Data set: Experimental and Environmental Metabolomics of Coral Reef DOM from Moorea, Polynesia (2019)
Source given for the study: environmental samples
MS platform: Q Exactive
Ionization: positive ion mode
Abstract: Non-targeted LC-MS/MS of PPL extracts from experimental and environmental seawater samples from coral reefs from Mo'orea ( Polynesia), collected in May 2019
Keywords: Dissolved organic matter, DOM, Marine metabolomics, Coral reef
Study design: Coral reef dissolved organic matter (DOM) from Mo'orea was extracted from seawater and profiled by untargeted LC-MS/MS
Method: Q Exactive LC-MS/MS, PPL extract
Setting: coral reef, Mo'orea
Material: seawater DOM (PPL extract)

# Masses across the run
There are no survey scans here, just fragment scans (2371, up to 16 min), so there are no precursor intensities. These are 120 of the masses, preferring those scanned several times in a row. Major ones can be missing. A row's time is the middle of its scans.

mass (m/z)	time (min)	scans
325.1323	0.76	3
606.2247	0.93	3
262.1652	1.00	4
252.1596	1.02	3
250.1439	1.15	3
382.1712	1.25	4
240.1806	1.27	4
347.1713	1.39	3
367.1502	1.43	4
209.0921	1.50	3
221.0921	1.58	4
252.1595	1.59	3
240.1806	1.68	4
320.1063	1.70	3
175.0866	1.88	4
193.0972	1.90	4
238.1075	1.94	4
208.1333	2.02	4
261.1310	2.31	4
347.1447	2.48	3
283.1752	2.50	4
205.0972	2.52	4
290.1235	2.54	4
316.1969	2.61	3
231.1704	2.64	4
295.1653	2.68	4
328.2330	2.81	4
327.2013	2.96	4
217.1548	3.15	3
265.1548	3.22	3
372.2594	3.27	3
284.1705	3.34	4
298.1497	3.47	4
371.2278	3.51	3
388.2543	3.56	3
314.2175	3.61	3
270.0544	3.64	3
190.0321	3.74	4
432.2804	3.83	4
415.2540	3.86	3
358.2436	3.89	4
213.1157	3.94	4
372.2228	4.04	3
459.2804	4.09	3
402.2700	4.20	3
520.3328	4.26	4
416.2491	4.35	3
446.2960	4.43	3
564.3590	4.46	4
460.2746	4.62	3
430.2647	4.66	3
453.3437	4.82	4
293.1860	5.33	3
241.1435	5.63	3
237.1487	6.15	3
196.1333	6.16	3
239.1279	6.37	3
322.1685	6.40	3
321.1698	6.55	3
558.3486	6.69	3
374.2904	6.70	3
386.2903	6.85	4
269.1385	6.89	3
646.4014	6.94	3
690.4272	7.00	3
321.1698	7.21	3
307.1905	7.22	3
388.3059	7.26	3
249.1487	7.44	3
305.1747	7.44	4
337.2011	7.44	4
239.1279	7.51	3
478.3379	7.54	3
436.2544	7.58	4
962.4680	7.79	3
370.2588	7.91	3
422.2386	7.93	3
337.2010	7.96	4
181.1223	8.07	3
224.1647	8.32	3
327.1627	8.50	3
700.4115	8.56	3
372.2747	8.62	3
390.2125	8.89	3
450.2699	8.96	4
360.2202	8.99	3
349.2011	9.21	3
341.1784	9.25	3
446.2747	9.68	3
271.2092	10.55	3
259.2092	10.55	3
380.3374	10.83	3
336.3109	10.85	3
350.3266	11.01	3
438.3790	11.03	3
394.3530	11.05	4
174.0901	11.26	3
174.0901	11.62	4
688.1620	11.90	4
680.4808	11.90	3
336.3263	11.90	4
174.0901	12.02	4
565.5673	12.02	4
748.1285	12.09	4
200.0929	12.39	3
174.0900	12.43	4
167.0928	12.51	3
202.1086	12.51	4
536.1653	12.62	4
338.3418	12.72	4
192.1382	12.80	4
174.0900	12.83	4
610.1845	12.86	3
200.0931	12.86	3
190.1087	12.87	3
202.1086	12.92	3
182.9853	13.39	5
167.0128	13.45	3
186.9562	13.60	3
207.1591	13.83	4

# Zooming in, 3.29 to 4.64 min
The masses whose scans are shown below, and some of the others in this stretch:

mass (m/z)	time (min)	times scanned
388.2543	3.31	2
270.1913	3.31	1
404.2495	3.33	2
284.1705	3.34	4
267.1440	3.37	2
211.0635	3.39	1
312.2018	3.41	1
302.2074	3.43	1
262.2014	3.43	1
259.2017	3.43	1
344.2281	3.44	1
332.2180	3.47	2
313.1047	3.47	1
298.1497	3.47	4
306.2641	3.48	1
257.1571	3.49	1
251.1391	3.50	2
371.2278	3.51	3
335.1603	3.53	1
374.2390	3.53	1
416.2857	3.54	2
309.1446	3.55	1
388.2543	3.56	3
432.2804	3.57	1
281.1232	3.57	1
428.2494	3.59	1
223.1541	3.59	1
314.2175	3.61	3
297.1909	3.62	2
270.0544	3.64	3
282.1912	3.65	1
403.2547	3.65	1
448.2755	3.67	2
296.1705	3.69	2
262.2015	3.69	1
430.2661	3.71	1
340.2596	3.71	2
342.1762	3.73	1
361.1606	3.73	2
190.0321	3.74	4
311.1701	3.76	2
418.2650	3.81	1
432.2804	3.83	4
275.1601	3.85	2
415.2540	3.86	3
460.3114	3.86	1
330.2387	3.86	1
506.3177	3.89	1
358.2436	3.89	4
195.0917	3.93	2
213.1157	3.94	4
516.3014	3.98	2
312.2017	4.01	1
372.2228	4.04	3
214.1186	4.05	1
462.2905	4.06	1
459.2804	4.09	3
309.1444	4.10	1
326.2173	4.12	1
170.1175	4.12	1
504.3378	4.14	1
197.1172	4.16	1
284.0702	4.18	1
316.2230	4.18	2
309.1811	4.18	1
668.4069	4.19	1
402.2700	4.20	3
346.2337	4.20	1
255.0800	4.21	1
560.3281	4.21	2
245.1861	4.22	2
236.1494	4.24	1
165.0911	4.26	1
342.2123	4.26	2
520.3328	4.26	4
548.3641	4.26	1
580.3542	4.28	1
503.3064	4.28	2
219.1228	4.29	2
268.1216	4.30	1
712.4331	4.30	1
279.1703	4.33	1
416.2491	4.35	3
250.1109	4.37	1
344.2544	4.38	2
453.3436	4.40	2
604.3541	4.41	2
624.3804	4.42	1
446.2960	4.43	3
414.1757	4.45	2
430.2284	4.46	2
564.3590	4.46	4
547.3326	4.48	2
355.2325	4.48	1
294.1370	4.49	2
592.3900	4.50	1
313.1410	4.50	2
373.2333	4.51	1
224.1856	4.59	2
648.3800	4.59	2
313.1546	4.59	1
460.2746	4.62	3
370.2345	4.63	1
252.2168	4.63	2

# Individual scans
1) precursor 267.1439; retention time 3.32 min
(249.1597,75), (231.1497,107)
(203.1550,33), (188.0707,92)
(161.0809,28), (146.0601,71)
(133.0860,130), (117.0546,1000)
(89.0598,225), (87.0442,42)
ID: Ion C11H23O7+, likely [M+H]+ of C11H22O7; structure open. Class: Carboxylic acids and derivatives.
Possible structures for C11H22O7 [M+H]+ (probability):
COC(=O)COCCOCCOCCOCCO, p=0.22
none of these, p=0.78
Peak assignments:
m/z 87.0442 C4H7O2+ (C7H16O5 lost)
m/z 89.0598 C4H9O2+ (C7H14O5 lost)
m/z 117.0546 C5H9O3+ (C6H14O4 lost)
m/z 133.0860 C6H13O3+ (C5H10O4 lost)

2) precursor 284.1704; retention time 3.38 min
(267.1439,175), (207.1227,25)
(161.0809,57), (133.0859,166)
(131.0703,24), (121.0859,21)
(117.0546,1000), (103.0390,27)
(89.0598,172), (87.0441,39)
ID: Comes out with scan 1, and together they fit one molecule, C11H22O7, as [M+H]+ there and [M+NH4]+ here. [M+NH4]+ of C11H22O7; best candidate, uncertain: COC(=O)COCCOCCOCCOCCO.
Possible structures for C11H22O7 [M+NH4]+ (probability):
COC(=O)COCCOCCOCCOCCO, p=0.69
none of these, p=0.31
Peak assignments:
m/z 89.0598 C4H9O2+ (C7H17NO5 lost)
m/z 117.0546 C5H9O3+
m/z 133.0859 C6H13O3+ (C5H13NO4 lost)
m/z 267.1439 C11H23O7+ (NH3 lost)

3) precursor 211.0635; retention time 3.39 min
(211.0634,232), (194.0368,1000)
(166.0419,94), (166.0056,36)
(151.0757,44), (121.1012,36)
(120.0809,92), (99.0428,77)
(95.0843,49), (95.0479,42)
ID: Ion C10H12ClN2O+, likely [M+H]+ of C10H11ClN2O; structure open.
Peak assignments:
m/z 120.0809 C8H10N+ (C2H2ClNO lost)
m/z 166.0419 C9H9ClN+ (CH3NO lost)
m/z 194.0368 C10H9ClNO+ (NH3 lost)
m/z 211.0634 C10H12ClN2O+ precursor

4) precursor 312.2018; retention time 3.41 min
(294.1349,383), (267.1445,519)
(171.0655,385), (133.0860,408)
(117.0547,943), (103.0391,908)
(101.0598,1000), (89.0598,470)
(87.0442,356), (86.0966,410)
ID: Composition C13H30NO7+; not identified further. This scan alone may not settle the call.
Peak assignments:
m/z 87.0442 C4H7O2+
m/z 89.0598 C4H9O2+
m/z 101.0598 C5H9O2+
m/z 103.0391 C4H7O3+
m/z 117.0547 C5H9O3+
m/z 133.0860 C6H13O3+ (C7H17NO4 lost)
m/z 171.0655 C8H11O4+
m/z 267.1445 C11H23O7+ (C2H7N lost)

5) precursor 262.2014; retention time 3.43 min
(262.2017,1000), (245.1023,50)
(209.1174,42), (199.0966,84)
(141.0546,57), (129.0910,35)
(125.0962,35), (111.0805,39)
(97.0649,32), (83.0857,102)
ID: Ion formula probably C13H28NO4+. This scan alone may not settle the call.
Peak assignments:
m/z 83.0857 C6H11+ (C7H17NO4 lost)
m/z 97.0649 C6H9O+
m/z 111.0805 C7H11O+
m/z 125.0962 C8H13O+
m/z 129.0910 C7H13O2+ (C6H15NO2 lost)
m/z 141.0546 C7H9O3+
m/z 262.2017 C13H28NO4+ precursor

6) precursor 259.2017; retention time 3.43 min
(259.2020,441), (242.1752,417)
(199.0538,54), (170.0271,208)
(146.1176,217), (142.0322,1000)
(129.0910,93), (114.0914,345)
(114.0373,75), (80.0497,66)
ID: Ion C13H27N2O3+, likely [M+H]+ of C13H26N2O3; structure open.

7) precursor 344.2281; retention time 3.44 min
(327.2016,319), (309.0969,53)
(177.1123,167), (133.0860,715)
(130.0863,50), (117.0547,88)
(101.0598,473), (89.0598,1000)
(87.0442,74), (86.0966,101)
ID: [M+NH4]+ of C14H30O8; probably heptaethylene glycol, OCCOCCOCCOCCOCCOCCOCCO or a near isomer.
Possible structures for C14H30O8 [M+NH4]+ (probability):
heptaethylene glycol, OCCOCCOCCOCCOCCOCCOCCO, p=0.14
none of these, p=0.86
Peak assignments:
m/z 87.0442 C4H7O2+
m/z 89.0598 C4H9O2+
m/z 101.0598 C5H9O2+
m/z 117.0547 C5H9O3+
m/z 133.0860 C6H13O3+
m/z 177.1123 C8H17O4+
m/z 327.2016 C14H31O8+ (NH3 lost)

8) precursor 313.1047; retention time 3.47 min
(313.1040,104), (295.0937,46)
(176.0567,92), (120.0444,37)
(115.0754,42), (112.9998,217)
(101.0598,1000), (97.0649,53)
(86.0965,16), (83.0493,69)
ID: Ion formula probably C14H13N6O3+.

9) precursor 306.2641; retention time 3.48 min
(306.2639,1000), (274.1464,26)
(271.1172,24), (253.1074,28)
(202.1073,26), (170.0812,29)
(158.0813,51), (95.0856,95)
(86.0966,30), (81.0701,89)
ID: Ion formula probably C16H36NO4+. The call may need more than this one scan.
Possible structures for C16H35NO4 [M+H]+ (probability):
2-hydroxy-N,N-bis(2-hydroxyethyl)dodecan-1-amine oxide, CCCCCCCCCCC(O)C[N+]([O-])(CCO)CCO, p=0.10
[O-][N+](CCO)(CCO)CCCCCCCCCCCCO (in silico), p=0.08
none of these, p=0.82
Peak assignments:
m/z 81.0701 C6H9+
m/z 86.0966 C5H12N+
m/z 95.0856 C7H11+
m/z 306.2639 C16H36NO4+ precursor

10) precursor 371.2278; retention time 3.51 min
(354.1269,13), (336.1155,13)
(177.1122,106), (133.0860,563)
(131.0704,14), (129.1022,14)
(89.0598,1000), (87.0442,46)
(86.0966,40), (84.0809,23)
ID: Best structure, with high confidence: Octaethylene glycol, OCCOCCOCCOCCOCCOCCOCCOCCO (C16H34O9, [M+H]+). Class: Organooxygen compounds.
Possible structures for C16H34O9 [M+H]+ (probability):
Octaethylene glycol, OCCOCCOCCOCCOCCOCCOCCOCCO, p=0.92
none of these, p=0.08
Peak assignments:
m/z 87.0442 C4H7O2+
m/z 89.0598 C4H9O2+
m/z 133.0860 C6H13O3+
m/z 177.1122 C8H17O4+ (C8H18O5 lost)

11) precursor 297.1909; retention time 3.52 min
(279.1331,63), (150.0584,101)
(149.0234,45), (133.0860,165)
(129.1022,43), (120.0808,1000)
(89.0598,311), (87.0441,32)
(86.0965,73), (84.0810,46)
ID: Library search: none. No confident formula. Low-mass fragments fit 133.0860 C6H13O3+, 120.0808 C8H10N+, 89.0598 C4H9O2+, 86.0965 C5H12N+. Possible markers: 133.0860 (polyethylene glycol unit), 120.0808 (phenylalanine immonium), 89.0598 (polyethylene glycol unit).

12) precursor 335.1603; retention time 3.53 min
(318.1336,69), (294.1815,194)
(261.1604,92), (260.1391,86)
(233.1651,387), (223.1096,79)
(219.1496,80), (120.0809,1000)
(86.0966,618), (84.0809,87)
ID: Ion C17H23N2O5+, likely [M+H]+ of C17H22N2O5; structure open. Class: Carboxylic acids and derivatives.
Peak assignments:
m/z 84.0809 C5H10N+
m/z 86.0966 C5H12N+
m/z 120.0809 C8H10N+
m/z 219.1496 C13H19N2O+ (C4H4O4 lost)
m/z 233.1651 C14H21N2O+ (C3H2O4 lost)
m/z 261.1604 C15H21N2O2+ (C2H2O3 lost)
m/z 318.1336 C17H20NO5+ (NH3 lost)

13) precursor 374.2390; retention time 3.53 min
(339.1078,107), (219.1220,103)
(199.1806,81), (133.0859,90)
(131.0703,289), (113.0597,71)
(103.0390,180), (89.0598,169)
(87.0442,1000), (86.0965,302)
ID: Composition C15H36NO9+; not identified further. Class: Organooxygen compounds. This scan alone may not settle the call.
Peak assignments:
m/z 87.0442 C4H7O2+
m/z 89.0598 C4H9O2+
m/z 103.0390 C4H7O3+
m/z 113.0597 C6H9O2+
m/z 131.0703 C6H11O3+
m/z 133.0859 C6H13O3+

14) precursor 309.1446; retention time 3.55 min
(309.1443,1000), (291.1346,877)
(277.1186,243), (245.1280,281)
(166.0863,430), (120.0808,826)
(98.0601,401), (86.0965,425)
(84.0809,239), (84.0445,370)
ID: Ion C15H21N2O5+, likely [M+H]+ of C15H20N2O5; structure open.
Peak assignments:
m/z 84.0445 C4H6NO+
m/z 84.0809 C5H10N+
m/z 86.0965 C5H12N+
m/z 98.0601 C5H8NO+
m/z 120.0808 C8H10N+ (C7H11NO5 lost)
m/z 166.0863 C9H12NO2+ (C6H9NO3 lost)
m/z 245.1280 C14H17N2O2+ (CH2O2 + H2O lost)
m/z 277.1186 C14H17N2O4+ (CH4O lost)
m/z 291.1346 C15H19N2O4+ (H2O lost)
m/z 309.1443 C15H21N2O5+ precursor

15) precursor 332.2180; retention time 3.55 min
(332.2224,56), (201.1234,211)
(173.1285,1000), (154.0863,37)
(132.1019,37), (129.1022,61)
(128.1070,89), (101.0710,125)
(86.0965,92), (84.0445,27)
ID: Ion C15H30N3O5+, likely [M+H]+ of C15H29N3O5; structure open.
Possible structures for C15H29N3O5 [M+H]+ (probability):
Thr-Val-Leu, CC(C)CC(NC(=O)C(NC(=O)C(N)C(C)O)C(C)C)C(=O)O, p=0.21
Thr-Val-Ile, CCC(C)C(NC(=O)C(NC(=O)C(N)C(C)O)C(C)C)C(=O)O, p=0.09
none of these, p=0.70
Peak assignments:
m/z 86.0965 C5H12N+
m/z 101.0710 C4H9N2O+
m/z 128.1070 C7H14NO+
m/z 129.1022 C6H13N2O+
m/z 173.1285 C8H17N2O2+ (C7H13NO3 lost)
m/z 201.1234 C9H17N2O3+ (C6H13NO2 lost)

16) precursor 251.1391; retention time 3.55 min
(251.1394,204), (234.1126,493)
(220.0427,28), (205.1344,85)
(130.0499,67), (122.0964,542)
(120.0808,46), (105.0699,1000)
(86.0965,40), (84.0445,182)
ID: Ion C13H19N2O3+, likely [M+H]+ of C13H18N2O3; structure open.
Possible structures for C13H18N2O3 [M+H]+ (probability):
2-amino-5-oxo-5-(2-phenylethylamino)pentanoic acid, NC(CCC(=O)NCCc1ccccc1)C(=O)O (in silico), p=0.23
none of these, p=0.77
Peak assignments:
m/z 84.0445 C4H6NO+ (C9H13NO2 lost)
m/z 86.0965 C5H12N+ (C8H7NO3 lost)
m/z 105.0699 C8H9+ (C5H10N2O3 lost)
m/z 120.0808 C8H10N+ (C5H9NO3 lost)
m/z 122.0964 C8H12N+ (C5H7NO3 lost)
m/z 130.0499 C5H8NO3+ (C8H11N lost)
m/z 205.1344 C12H17N2O+ (CH2O2 lost)
m/z 234.1126 C13H16NO3+ (NH3 lost)
m/z 251.1394 C13H19N2O3+ precursor

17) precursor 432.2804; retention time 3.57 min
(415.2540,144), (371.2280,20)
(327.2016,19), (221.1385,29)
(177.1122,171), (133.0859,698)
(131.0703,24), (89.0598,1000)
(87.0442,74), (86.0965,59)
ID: [M+NH4]+ of C18H38O10, probably Nonaethylene glycol, OCCOCCOCCOCCOCCOCCOCCOCCOCCO.
Possible structures for C18H38O10 [M+NH4]+ (probability):
Nonaethylene glycol, OCCOCCOCCOCCOCCOCCOCCOCCOCCO, p=0.88
none of these, p=0.12
Peak assignments:
m/z 87.0442 C4H7O2+
m/z 89.0598 C4H9O2+
m/z 133.0859 C6H13O3+
m/z 177.1122 C8H17O4+
m/z 415.2540 C18H39O10+ (NH3 lost)

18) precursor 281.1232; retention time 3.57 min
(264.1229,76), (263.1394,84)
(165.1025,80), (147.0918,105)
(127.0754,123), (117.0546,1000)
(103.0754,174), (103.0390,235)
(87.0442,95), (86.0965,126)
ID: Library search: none. No confident formula. Low-mass fragments fit 165.1025 C9H13N2O+, 147.0918 C9H11N2+, 127.0754 C7H11O2+, 117.0546 C5H9O3+, 103.0754 C5H11O2+, 103.0390 C4H7O3+, 87.0442 C4H7O2+, 86.0965 C5H12N+.

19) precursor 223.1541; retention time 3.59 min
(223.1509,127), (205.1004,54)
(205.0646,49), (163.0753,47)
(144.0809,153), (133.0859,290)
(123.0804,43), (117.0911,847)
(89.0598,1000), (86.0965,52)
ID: [M+H]+ of C10H22O5; best candidate, uncertain: 3,6,9,12-Tetraoxatetradecan-1-ol, CCOCCOCCOCCOCCO.
Possible structures for C10H22O5 [M+H]+ (probability):
3,6,9,12-Tetraoxatetradecan-1-ol, CCOCCOCCOCCOCCO, p=0.57
none of these, p=0.43
Peak assignments:
m/z 89.0598 C4H9O2+ (C6H14O3 lost)
m/z 117.0911 C6H13O2+ (C4H10O3 lost)
m/z 123.0804 C8H11O+
m/z 133.0859 C6H13O3+ (C4H10O2 lost)

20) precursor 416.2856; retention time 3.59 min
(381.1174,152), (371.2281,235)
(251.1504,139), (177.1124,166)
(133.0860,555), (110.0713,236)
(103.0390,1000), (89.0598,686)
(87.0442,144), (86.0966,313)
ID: Composition C18H42NO9+; not identified further. Class: Organooxygen compounds.
Peak assignments:
m/z 87.0442 C4H7O2+
m/z 89.0598 C4H9O2+
m/z 103.0390 C4H7O3+
m/z 133.0860 C6H13O3+
m/z 177.1124 C8H17O4+
m/z 371.2281 C16H35O9+ (C2H7N lost)

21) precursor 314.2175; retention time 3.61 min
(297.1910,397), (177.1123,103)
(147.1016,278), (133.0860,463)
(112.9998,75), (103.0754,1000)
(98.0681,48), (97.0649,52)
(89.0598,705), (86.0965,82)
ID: Ion C13H32NO7+, likely [M+NH4]+ of C13H28O7; structure open.
Possible structures for C13H28O7 [M+NH4]+ (probability):
hexaethylene glycol monomethyl ether, COCCOCCOCCOCCOCCOCCO, p=0.46
none of these, p=0.54
Peak assignments:
m/z 89.0598 C4H9O2+
m/z 97.0649 C6H9O+
m/z 103.0754 C5H11O2+
m/z 133.0860 C6H13O3+
m/z 147.1016 C7H15O3+
m/z 297.1910 C13H29O7+ (NH3 lost)

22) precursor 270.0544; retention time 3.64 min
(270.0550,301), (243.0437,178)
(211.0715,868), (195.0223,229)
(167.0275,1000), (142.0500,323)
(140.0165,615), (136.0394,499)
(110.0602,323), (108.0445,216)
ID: Ion C10H12N3O4S+, likely [M+H]+ of C10H11N3O4S; structure open. Class: Carboxylic acids and derivatives.
Peak assignments:
m/z 108.0445 C6H6NO+ (C4H6N2O3S lost)
m/z 110.0602 C6H8NO+ (C4H4N2O3S lost)
m/z 136.0394 C7H6NO2+ (C3H6N2O2S lost)
m/z 140.0165 C6H6NOS+ (C4H6N2O3 lost)
m/z 142.0500 C6H8NO3+ (C4H4N2OS lost)
m/z 167.0275 C7H7N2OS+ (C3H5NO3 lost)
m/z 195.0223 C8H7N2O2S+ (C2H5NO2 lost)
m/z 211.0715 C9H11N2O4+ (CHNS lost)
m/z 243.0437 C9H11N2O4S+ (HCN lost)
m/z 270.0550 C10H12N3O4S+ precursor

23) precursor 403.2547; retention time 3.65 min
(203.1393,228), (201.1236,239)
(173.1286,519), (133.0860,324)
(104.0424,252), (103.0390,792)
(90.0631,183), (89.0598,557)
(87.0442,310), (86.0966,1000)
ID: Ion C18H35N4O6+, likely [M+H]+ of C18H34N4O6; structure open. This scan alone may not settle the call.
Peak assignments:
m/z 86.0966 C5H12N+
m/z 87.0442 C4H7O2+
m/z 89.0598 C4H9O2+
m/z 103.0390 C4H7O3+
m/z 133.0860 C6H13O3+
m/z 173.1286 C8H17N2O2+
m/z 201.1236 C9H17N2O3+
m/z 203.1393 C9H19N2O3+

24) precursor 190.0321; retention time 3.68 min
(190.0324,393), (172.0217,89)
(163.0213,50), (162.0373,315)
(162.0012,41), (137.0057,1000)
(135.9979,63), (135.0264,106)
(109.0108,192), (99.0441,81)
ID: Ion formula probably C10H8NOS+.
Peak assignments:
m/z 109.0108 C6H5S+ (C4H3NO lost)
m/z 135.0264 C8H7S+ (C2HNO lost)
m/z 137.0057 C7H5OS+ (C3H3N lost)
m/z 162.0373 C9H8NS+ (CO lost)
m/z 163.0213 C9H7OS+ (HCN lost)
m/z 172.0217 C10H6NS+ (H2O lost)
m/z 190.0324 C10H8NOS+ precursor

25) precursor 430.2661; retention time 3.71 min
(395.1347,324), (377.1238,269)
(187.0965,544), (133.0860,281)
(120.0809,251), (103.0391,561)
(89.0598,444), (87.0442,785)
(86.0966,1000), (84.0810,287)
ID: Ion formula probably C18H40NO10+. This scan alone may not settle the call.
Peak assignments:
m/z 87.0442 C4H7O2+
m/z 89.0598 C4H9O2+
m/z 103.0391 C4H7O3+
m/z 133.0860 C6H13O3+
m/z 187.0965 C9H15O4+

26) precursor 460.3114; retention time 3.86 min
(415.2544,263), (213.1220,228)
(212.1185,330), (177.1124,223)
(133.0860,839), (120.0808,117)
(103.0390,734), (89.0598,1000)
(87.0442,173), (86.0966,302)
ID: Composition C20H46NO10+; not identified further. Class: Organooxygen compounds.
Peak assignments:
m/z 87.0442 C4H7O2+
m/z 89.0598 C4H9O2+
m/z 103.0390 C4H7O3+
m/z 133.0860 C6H13O3+
m/z 177.1124 C8H17O4+
m/z 415.2544 C18H39O10+ (C2H7N lost)

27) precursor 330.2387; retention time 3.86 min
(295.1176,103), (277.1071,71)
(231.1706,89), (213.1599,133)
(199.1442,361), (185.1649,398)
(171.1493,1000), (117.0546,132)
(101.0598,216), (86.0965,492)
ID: Ion C16H32N3O4+, likely [M+H]+ of C16H31N3O4; structure open.
Possible structures for C16H31N3O4 [M+H]+ (probability):
Val-Val-Ile, CCC(C)C(NC(=O)C(NC(=O)C(N)C(C)C)C(C)C)C(=O)O, p=0.25
Val-Val-Leu, CC(C)CC(NC(=O)C(NC(=O)C(N)C(C)C)C(C)C)C(=O)O, p=0.16
none of these, p=0.59
Peak assignments:
m/z 86.0965 C5H12N+
m/z 101.0598 C5H9O2+
m/z 117.0546 C5H9O3+
m/z 171.1493 C9H19N2O+ (C7H13NO3 lost)
m/z 185.1649 C10H21N2O+ (C6H11NO3 lost)
m/z 199.1442 C10H19N2O2+ (C6H13NO2 lost)
m/z 213.1599 C11H21N2O2+ (C5H11NO2 lost)
m/z 231.1706 C11H23N2O3+ (C5H9NO lost)

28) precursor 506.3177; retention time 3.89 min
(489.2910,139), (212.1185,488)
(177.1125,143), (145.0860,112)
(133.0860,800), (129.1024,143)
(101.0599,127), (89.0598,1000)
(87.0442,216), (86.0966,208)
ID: Composition C21H48NO12+; not identified further.
Peak assignments:
m/z 87.0442 C4H7O2+
m/z 89.0598 C4H9O2+
m/z 101.0599 C5H9O2+
m/z 133.0860 C6H13O3+
m/z 145.0860 C7H13O3+
m/z 177.1125 C8H17O4+
m/z 489.2910 C21H45O12+ (NH3 lost)

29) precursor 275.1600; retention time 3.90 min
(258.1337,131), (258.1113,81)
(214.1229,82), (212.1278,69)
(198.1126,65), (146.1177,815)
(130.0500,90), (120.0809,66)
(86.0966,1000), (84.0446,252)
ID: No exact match. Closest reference: gamma-Glutamylleucine, CC(C)CC(NC(=O)CCC(N)C(=O)O)C(=O)O ([M+H]+ 261.1445), shifted by +14.0157 (+CH2). 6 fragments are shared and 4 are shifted. Likely C12H22N2O5, observed as [M+H]+. Most simply one more CH2 (methylated form or homolog), position undetermined. The link is tentative.
Peak assignments:
m/z 84.0446 C4H6NO+ (C8H17NO4 lost)
m/z 86.0966 C5H12N+ (C7H11NO5 lost)
m/z 130.0500 C5H8NO3+ (C7H15NO2 lost)
m/z 146.1177 C7H16NO2+ (C5H7NO3 lost)
m/z 198.1126 C10H16NO3+ (C2H7NO2 lost)
m/z 212.1278 C11H18NO3+ (CH5NO2 lost)
m/z 258.1337 C12H20NO5+ (NH3 lost)

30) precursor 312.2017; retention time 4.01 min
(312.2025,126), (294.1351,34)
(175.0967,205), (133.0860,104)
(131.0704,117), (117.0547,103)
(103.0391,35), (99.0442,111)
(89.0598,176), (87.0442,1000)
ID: Ion C13H30NO7+, likely [M+NH4]+ of C13H26O7; structure open. Class: Organooxygen compounds.
Possible structures for C13H26O7 [M+NH4]+ (probability):
COCCOCCOCCOCCOCCOC(C)=O, p=0.18
2-methoxy-1,4,7,10,13,16-hexaoxacyclooctadecane, COC1COCCOCCOCCOCCOCCO1, p=0.07
COCCOCCOCCOCCOCCOCC=O, p=0.03
none of these, p=0.72
Peak assignments:
m/z 87.0442 C4H7O2+
m/z 89.0598 C4H9O2+
m/z 99.0442 C5H7O2+
m/z 117.0547 C5H9O3+
m/z 131.0704 C6H11O3+
m/z 133.0860 C6H13O3+ (C7H17NO4 lost)
m/z 312.2025 C13H30NO7+ precursor

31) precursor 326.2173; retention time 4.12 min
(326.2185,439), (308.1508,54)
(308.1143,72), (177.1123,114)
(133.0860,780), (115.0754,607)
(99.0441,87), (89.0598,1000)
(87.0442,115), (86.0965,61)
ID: Ion C14H32NO7+, likely [M+NH4]+ of C14H28O7; structure open.
Possible structures for C14H28O7 [M+NH4]+ (probability):
C=COCCOCCOCCOCCOCCOCCO, p=0.13
21-Crown-7, C1COCCOCCOCCOCCOCCOCCO1, p=0.03
none of these, p=0.84
Peak assignments:
m/z 87.0442 C4H7O2+
m/z 89.0598 C4H9O2+
m/z 99.0441 C5H7O2+
m/z 115.0754 C6H11O2+
m/z 133.0860 C6H13O3+ (C8H19NO4 lost)
m/z 177.1123 C8H17O4+ (C6H15NO3 lost)
m/z 326.2185 C14H32NO7+ precursor

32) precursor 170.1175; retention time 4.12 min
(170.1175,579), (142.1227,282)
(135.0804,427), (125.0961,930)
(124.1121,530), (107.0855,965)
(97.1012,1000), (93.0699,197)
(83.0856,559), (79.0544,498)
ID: Composition C9H16NO2+; not identified further.
Possible structures for C9H17NO3 [M+H-H2O]+ (probability):
9-amino-9-oxononanoic acid, NC(=O)CCCCCCCC(=O)O, p=0.10
none of these, p=0.90
Peak assignments:
m/z 79.0544 C6H7+ (C3H9NO2 lost)
m/z 83.0856 C6H11+ (C3H5NO2 lost)
m/z 93.0699 C7H9+ (C2H7NO2 lost)
m/z 97.1012 C7H13+ (C2H3NO2 lost)
m/z 107.0855 C8H11+ (CH5NO2 lost)
m/z 124.1121 C8H14N+ (CH2O2 lost)
m/z 125.0961 C8H13O+ (CH3NO lost)
m/z 135.0804 C9H11O+ (H2O + NH3 lost)
m/z 142.1227 C8H16NO+ (CO lost)
m/z 170.1175 C9H16NO2+ precursor

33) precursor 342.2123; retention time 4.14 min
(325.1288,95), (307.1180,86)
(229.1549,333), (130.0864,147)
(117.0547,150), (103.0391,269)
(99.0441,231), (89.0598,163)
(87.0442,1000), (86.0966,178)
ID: Ion C14H32NO8+, likely [M+NH4]+ of C14H28O8; structure open.
Peak assignments:
m/z 87.0442 C4H7O2+
m/z 89.0598 C4H9O2+
m/z 99.0441 C5H7O2+
m/z 103.0391 C4H7O3+
m/z 117.0547 C5H9O3+

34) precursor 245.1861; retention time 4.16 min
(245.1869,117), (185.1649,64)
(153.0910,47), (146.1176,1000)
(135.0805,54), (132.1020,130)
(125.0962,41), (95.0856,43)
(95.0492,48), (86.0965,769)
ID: Ion C12H25N2O3+, likely [M+H]+ of C12H24N2O3; structure open. Class: Carboxylic acids and derivatives.
Possible structures for C12H24N2O3 [M+H]+ (probability):
COC(=O)C(CC(C)C)NC(=O)C(N)C(C)C, p=0.12
none of these, p=0.88
Peak assignments:
m/z 86.0965 C5H12N+ (C7H13NO3 lost)
m/z 95.0492 C6H7O+
m/z 95.0856 C7H11+ (C5H14N2O3 lost)
m/z 125.0962 C8H13O+ (C4H12N2O2 lost)
m/z 132.1020 C6H14NO2+ (C6H11NO lost)
m/z 135.0805 C9H11O+
m/z 146.1176 C7H16NO2+ (C5H9NO lost)
m/z 153.0910 C9H13O2+
m/z 185.1649 C10H21N2O+ (C2H4O2 lost)
m/z 245.1869 C12H25N2O3+ precursor

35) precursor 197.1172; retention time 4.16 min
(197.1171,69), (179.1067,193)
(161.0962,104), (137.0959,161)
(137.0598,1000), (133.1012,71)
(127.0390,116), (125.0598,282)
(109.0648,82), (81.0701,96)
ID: Composition C11H17O3+; not identified further.
Peak assignments:
m/z 81.0701 C6H9+ (C5H8O3 lost)
m/z 109.0648 C7H9O+ (C4H8O2 lost)
m/z 125.0598 C7H9O2+ (C4H8O lost)
m/z 127.0390 C6H7O3+ (C5H10 lost)
m/z 133.1012 C10H13+ (CH2O2 + H2O lost)
m/z 137.0598 C8H9O2+ (C3H8O lost)
m/z 137.0959 C9H13O+ (C2H4O2 lost)
m/z 161.0962 C11H13O+ (2 H2O lost)
m/z 179.1067 C11H15O2+ (H2O lost)
m/z 197.1171 C11H17O3+ precursor

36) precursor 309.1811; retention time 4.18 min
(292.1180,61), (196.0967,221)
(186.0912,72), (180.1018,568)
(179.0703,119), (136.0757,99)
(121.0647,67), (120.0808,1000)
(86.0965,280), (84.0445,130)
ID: Ion formula probably C16H25N2O4+. Another ion of the same compound would help confirm this.
Peak assignments:
m/z 84.0445 C4H6NO+
m/z 86.0965 C5H12N+
m/z 120.0808 C8H10N+ (C8H15NO4 lost)
m/z 121.0647 C8H9O+ (C8H16N2O3 lost)
m/z 136.0757 C8H10NO+ (C8H15NO3 lost)
m/z 179.0703 C10H11O3+ (C6H14N2O lost)
m/z 180.1018 C10H14NO2+ (C6H11NO2 lost)
m/z 196.0967 C10H14NO3+ (C6H11NO lost)

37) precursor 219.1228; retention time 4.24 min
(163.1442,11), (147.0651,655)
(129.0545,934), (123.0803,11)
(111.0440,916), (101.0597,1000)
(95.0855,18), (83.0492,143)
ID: Ion C10H19O5+, likely [M+H]+ of C10H18O5; structure open.
Possible structures for C10H18O5 [M+H]+ (probability):
6-(2-hydroxybutoxy)-6-oxohexanoic acid, CCC(O)COC(=O)CCCCC(=O)O, p=0.07
6-(3-hydroxybutoxy)-6-oxohexanoic acid, CC(O)CCOC(=O)CCCCC(=O)O, p=0.06
AA-BD linear, O=C(O)CCCCC(=O)OCCCCO, p=0.05
none of these, p=0.82
Peak assignments:
m/z 83.0492 C5H7O+ (C5H12O4 lost)
m/z 101.0597 C5H9O2+ (C5H10O3 lost)
m/z 111.0440 C6H7O2+
m/z 129.0545 C6H9O3+ (C4H10O2 lost)
m/z 147.0651 C6H11O4+ (C4H8O lost)

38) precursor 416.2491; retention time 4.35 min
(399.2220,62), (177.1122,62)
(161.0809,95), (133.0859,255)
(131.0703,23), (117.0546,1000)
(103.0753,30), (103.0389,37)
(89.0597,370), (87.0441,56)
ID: [M+NH4]+ of C17H34O10; a weak lead is COC(=O)COCCOCCOCCOCCOCCOCCOCCO or something close to it. Class: Carboxylic acids and derivatives.
Possible structures for C17H34O10 [M+NH4]+ (probability):
COC(=O)COCCOCCOCCOCCOCCOCCOCCO, p=0.38
none of these, p=0.62
Peak assignments:
m/z 87.0441 C4H7O2+
m/z 89.0597 C4H9O2+
m/z 117.0546 C5H9O3+
m/z 133.0859 C6H13O3+
m/z 161.0809 C7H13O4+
m/z 177.1122 C8H17O4+
m/z 399.2220 C17H35O10+ (NH3 lost)

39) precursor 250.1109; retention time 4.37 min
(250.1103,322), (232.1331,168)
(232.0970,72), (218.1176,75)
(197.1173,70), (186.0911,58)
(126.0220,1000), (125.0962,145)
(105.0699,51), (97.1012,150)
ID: Tentatively the lipid FA 8:1 amide of taurine (C10H19NO4S, [M+H]+).
Peak assignments:
m/z 97.1012 C7H13+ (C3H7NO4S lost)
m/z 105.0699 C8H9+
m/z 125.0962 C8H13O+ (C2H7NO3S lost)
m/z 126.0220 C2H8NO3S+ (C8H12O lost)
m/z 250.1103 C10H20NO4S+ precursor

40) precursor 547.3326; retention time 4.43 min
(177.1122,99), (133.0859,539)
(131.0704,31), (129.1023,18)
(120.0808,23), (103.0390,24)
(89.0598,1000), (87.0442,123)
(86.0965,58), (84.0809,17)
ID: [M+H]+ of C24H50O13, probably dodecaethylene glycol, OCCOCCOCCOCCOCCOCCOCCOCCOCCOCCOCCOCCO. Class: Organooxygen compounds.
Possible structures for C24H50O13 [M+H]+ (probability):
dodecaethylene glycol, OCCOCCOCCOCCOCCOCCOCCOCCOCCOCCOCCOCCO, p=0.84
none of these, p=0.16
Peak assignments:
m/z 87.0442 C4H7O2+
m/z 89.0598 C4H9O2+
m/z 133.0859 C6H13O3+
m/z 177.1122 C8H17O4+

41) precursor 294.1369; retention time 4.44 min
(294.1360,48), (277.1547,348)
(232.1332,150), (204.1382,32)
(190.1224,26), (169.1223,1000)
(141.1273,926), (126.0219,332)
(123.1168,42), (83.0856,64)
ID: Ion C12H24NO5S+, likely [M+H]+ of C12H23NO5S; structure open. Class: Fatty Acyls.
Peak assignments:
m/z 83.0856 C6H11+
m/z 123.1168 C9H15+ (C3H9NO5S lost)
m/z 126.0219 C2H8NO3S+ (C10H16O2 lost)
m/z 141.1273 C9H17O+ (C3H7NO4S lost)
m/z 169.1223 C10H17O2+ (C2H7NO3S lost)
m/z 294.1360 C12H24NO5S+ precursor

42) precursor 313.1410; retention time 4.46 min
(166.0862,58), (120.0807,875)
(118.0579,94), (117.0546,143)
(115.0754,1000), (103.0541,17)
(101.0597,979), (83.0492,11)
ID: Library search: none. No confident formula. Low-mass fragments fit 120.0807 C8H10N+, 117.0546 C5H9O3+, 115.0754 C6H11O2+, 101.0597 C5H9O2+. Possible markers: 120.0807 (phenylalanine immonium).

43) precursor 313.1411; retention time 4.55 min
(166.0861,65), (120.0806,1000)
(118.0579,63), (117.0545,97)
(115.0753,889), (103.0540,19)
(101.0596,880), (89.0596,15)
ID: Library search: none. No confident formula. Low-mass fragments fit 120.0806 C8H10N+, 117.0545 C5H9O3+, 115.0753 C6H11O2+, 101.0596 C5H9O2+. Possible markers: 120.0806 (phenylalanine immonium).

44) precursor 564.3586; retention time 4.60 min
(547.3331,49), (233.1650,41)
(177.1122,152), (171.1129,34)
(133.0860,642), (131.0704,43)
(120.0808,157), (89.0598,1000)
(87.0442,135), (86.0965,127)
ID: Appears at about the same time as scan 40, and together they fit one molecule, C24H50O13, as [M+H]+ there and [M+NH4]+ here. That would make the ion C24H54NO13+.
Peak assignments:
m/z 87.0442 C4H7O2+
m/z 89.0598 C4H9O2+
m/z 131.0704 C6H11O3+
m/z 133.0860 C6H13O3+
m/z 177.1122 C8H17O4+
m/z 547.3331 C24H51O13+ (NH3 lost)

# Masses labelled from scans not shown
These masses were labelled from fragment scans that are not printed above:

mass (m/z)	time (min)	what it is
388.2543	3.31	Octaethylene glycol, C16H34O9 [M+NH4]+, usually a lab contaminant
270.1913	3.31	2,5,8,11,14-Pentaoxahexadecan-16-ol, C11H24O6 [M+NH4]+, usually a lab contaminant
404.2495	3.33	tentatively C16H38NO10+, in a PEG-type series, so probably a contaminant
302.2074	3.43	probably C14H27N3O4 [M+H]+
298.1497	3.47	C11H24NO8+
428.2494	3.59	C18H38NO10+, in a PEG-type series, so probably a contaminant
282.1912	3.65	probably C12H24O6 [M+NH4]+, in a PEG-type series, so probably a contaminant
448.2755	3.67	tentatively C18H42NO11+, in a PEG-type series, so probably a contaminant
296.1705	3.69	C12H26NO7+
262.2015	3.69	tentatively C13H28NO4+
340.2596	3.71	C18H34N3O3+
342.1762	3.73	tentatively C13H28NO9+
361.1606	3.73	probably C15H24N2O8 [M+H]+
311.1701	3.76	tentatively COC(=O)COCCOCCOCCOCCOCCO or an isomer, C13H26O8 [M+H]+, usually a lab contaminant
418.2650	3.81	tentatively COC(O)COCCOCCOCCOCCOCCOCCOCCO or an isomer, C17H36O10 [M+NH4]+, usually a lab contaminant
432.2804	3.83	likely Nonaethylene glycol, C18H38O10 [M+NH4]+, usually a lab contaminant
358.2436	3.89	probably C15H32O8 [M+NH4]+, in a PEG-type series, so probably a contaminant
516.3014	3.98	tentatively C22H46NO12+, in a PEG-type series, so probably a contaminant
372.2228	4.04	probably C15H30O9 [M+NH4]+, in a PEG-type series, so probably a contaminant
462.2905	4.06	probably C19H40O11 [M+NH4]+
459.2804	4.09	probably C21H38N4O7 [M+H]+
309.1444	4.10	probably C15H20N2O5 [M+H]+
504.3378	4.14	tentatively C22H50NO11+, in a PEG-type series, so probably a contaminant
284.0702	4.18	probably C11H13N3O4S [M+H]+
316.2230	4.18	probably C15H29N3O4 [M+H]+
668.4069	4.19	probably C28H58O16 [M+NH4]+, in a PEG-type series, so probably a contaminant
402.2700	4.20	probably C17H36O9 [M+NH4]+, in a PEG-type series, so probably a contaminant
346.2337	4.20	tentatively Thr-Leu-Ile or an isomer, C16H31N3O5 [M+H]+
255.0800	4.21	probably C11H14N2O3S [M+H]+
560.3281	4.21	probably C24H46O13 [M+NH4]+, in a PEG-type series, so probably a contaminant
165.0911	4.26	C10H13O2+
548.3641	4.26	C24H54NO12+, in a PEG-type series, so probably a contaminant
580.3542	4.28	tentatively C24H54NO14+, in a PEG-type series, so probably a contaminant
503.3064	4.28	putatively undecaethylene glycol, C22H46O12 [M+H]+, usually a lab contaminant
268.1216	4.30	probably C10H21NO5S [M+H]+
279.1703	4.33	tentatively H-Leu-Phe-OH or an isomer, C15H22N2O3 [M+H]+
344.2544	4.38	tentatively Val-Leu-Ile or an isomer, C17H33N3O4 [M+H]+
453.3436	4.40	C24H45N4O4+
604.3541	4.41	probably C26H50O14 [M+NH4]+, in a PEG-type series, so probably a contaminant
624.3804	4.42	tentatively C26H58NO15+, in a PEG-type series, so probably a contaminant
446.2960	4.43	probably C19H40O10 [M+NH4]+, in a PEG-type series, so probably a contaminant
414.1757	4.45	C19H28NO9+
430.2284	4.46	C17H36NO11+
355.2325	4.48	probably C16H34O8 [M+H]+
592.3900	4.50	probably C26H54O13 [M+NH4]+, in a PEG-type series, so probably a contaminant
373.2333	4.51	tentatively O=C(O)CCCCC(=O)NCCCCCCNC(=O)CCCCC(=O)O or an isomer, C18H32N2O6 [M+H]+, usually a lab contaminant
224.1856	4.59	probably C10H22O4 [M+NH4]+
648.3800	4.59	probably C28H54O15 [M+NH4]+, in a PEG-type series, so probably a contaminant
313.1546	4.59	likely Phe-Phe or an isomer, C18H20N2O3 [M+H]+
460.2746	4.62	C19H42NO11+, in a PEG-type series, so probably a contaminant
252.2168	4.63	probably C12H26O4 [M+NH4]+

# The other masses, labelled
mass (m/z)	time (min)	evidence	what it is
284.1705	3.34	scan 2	tentatively COC(=O)COCCOCCOCCOCCO, C11H22O7 [M+NH4]+, usually a lab contaminant
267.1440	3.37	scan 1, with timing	probably [M+H]+ of the molecule that gives 284.1705 (tentatively COC(=O)COCCOCCOCCOCCO), usually a lab contaminant
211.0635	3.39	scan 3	probably C10H11ClN2O [M+H]+
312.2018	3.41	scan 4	probably C13H30NO7+
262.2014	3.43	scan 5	tentatively C13H28NO4+
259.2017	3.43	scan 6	probably C13H26N2O3 [M+H]+
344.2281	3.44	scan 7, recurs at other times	likely heptaethylene glycol or an isomer, C14H30O8 [M+NH4]+, usually a lab contaminant (perhaps background, or a peak's tail)
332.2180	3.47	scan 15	probably C15H29N3O5 [M+H]+
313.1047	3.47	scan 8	tentatively C14H13N6O3+
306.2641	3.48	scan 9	tentatively C16H36NO4+
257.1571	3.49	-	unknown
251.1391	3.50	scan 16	probably C13H18N2O3 [M+H]+
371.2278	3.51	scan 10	Octaethylene glycol, C16H34O9 [M+H]+, usually a lab contaminant
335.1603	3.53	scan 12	probably C17H22N2O5 [M+H]+
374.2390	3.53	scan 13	probably C15H36NO9+
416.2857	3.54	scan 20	C18H42NO9+, in a PEG-type series, so probably a contaminant
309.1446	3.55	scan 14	probably C15H20N2O5 [M+H]+
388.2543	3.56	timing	probably [M+NH4]+ of the molecule that gives 371.2278 (Octaethylene glycol), usually a lab contaminant
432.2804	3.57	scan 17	likely Nonaethylene glycol, C18H38O10 [M+NH4]+, usually a lab contaminant
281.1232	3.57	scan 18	unknown
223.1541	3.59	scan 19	tentatively 3,6,9,12-Tetraoxatetradecan-1-ol, C10H22O5 [M+H]+, usually a lab contaminant
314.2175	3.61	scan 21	probably C13H28O7 [M+NH4]+, in a PEG-type series, so probably a contaminant
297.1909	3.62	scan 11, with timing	probably [M+H]+ of the molecule that gives 314.2175 (C13H28O7), in a PEG-type series, so probably a contaminant
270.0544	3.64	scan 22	probably C10H11N3O4S [M+H]+
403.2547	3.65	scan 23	probably C18H34N4O6 [M+H]+
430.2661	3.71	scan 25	tentatively C18H40NO10+
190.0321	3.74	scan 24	tentatively C10H8NOS+
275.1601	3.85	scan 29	probably C12H22N2O5 [M+H]+
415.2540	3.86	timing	probably [M+H]+ of the molecule that gives 432.2804 (likely Nonaethylene glycol), usually a lab contaminant
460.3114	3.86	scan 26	C20H46NO10+, in a PEG-type series, so probably a contaminant
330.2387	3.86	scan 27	probably C16H31N3O4 [M+H]+
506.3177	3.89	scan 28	C21H48NO12+
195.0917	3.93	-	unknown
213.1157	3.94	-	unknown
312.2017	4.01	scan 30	probably C13H26O7 [M+NH4]+
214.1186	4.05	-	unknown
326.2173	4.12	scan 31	probably C14H28O7 [M+NH4]+, in a PEG-type series, so probably a contaminant
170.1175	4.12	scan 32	C9H16NO2+
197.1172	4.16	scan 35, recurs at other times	C11H17O3+ (perhaps background, or a peak's tail)
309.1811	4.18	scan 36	tentatively C16H25N2O4+
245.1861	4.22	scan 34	probably C12H24N2O3 [M+H]+
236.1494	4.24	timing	probably [M+NH4]+ of the molecule that gives 219.1228 (C10H18O5)
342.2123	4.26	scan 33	probably C14H28O8 [M+NH4]+
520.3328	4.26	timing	probably [M+NH4]+ of the molecule that gives 503.3064 (putatively undecaethylene glycol), usually a lab contaminant
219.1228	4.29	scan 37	probably C10H18O5 [M+H]+
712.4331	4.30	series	probably a PEG-type polymer or detergent, in a series with steps of C2H4O
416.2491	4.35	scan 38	tentatively COC(=O)COCCOCCOCCOCCOCCOCCOCCO or an isomer, C17H34O10 [M+NH4]+, usually a lab contaminant
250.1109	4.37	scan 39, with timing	tentatively FA 8:1 amide of taurine, C10H19NO4S [M+H]+, though it may just be [M+H-H2O]+ of the molecule that gives 268.1216 (C10H21NO5S)
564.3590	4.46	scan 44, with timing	probably [M+NH4]+ of the molecule that gives 547.3326 (likely dodecaethylene glycol), usually a lab contaminant
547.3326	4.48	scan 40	likely dodecaethylene glycol, C24H50O13 [M+H]+, usually a lab contaminant
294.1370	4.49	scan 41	probably C12H23NO5S [M+H]+
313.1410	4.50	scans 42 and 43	unknown
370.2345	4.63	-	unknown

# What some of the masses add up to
- At 3.34 min, 2 masses probably come from one molecule, tentatively COC(=O)COCCOCCOCCOCCO (C11H22O7), usually a lab contaminant: 284.1705 [M+NH4]+ and 267.1440 [M+H]+.
- At 3.51 min, 2 masses probably come from one molecule, Octaethylene glycol (C16H34O9), usually a lab contaminant: 371.2278 [M+H]+ and 388.2543 [M+NH4]+.
- At 3.61 min, 2 masses probably come from one molecule, C13H28O7, in a PEG-type series, so probably a contaminant: 314.2175 [M+NH4]+ and 297.1909 [M+H]+.
- At 3.83 min, 2 masses probably come from one molecule, likely Nonaethylene glycol (C18H38O10), usually a lab contaminant: 432.2804 [M+NH4]+ and 415.2540 [M+H]+.
- At 4.28 min, 2 masses probably come from one molecule, putatively undecaethylene glycol (C22H46O12), usually a lab contaminant: 503.3064 [M+H]+ and 520.3328 [M+NH4]+.
- At 4.29 min, 2 masses probably come from one molecule, C10H18O5: 219.1228 [M+H]+ and 236.1494 [M+NH4]+.
- At 4.48 min, 2 masses probably come from one molecule, likely dodecaethylene glycol (C24H50O13), usually a lab contaminant: 547.3326 [M+H]+ and 564.3590 [M+NH4]+.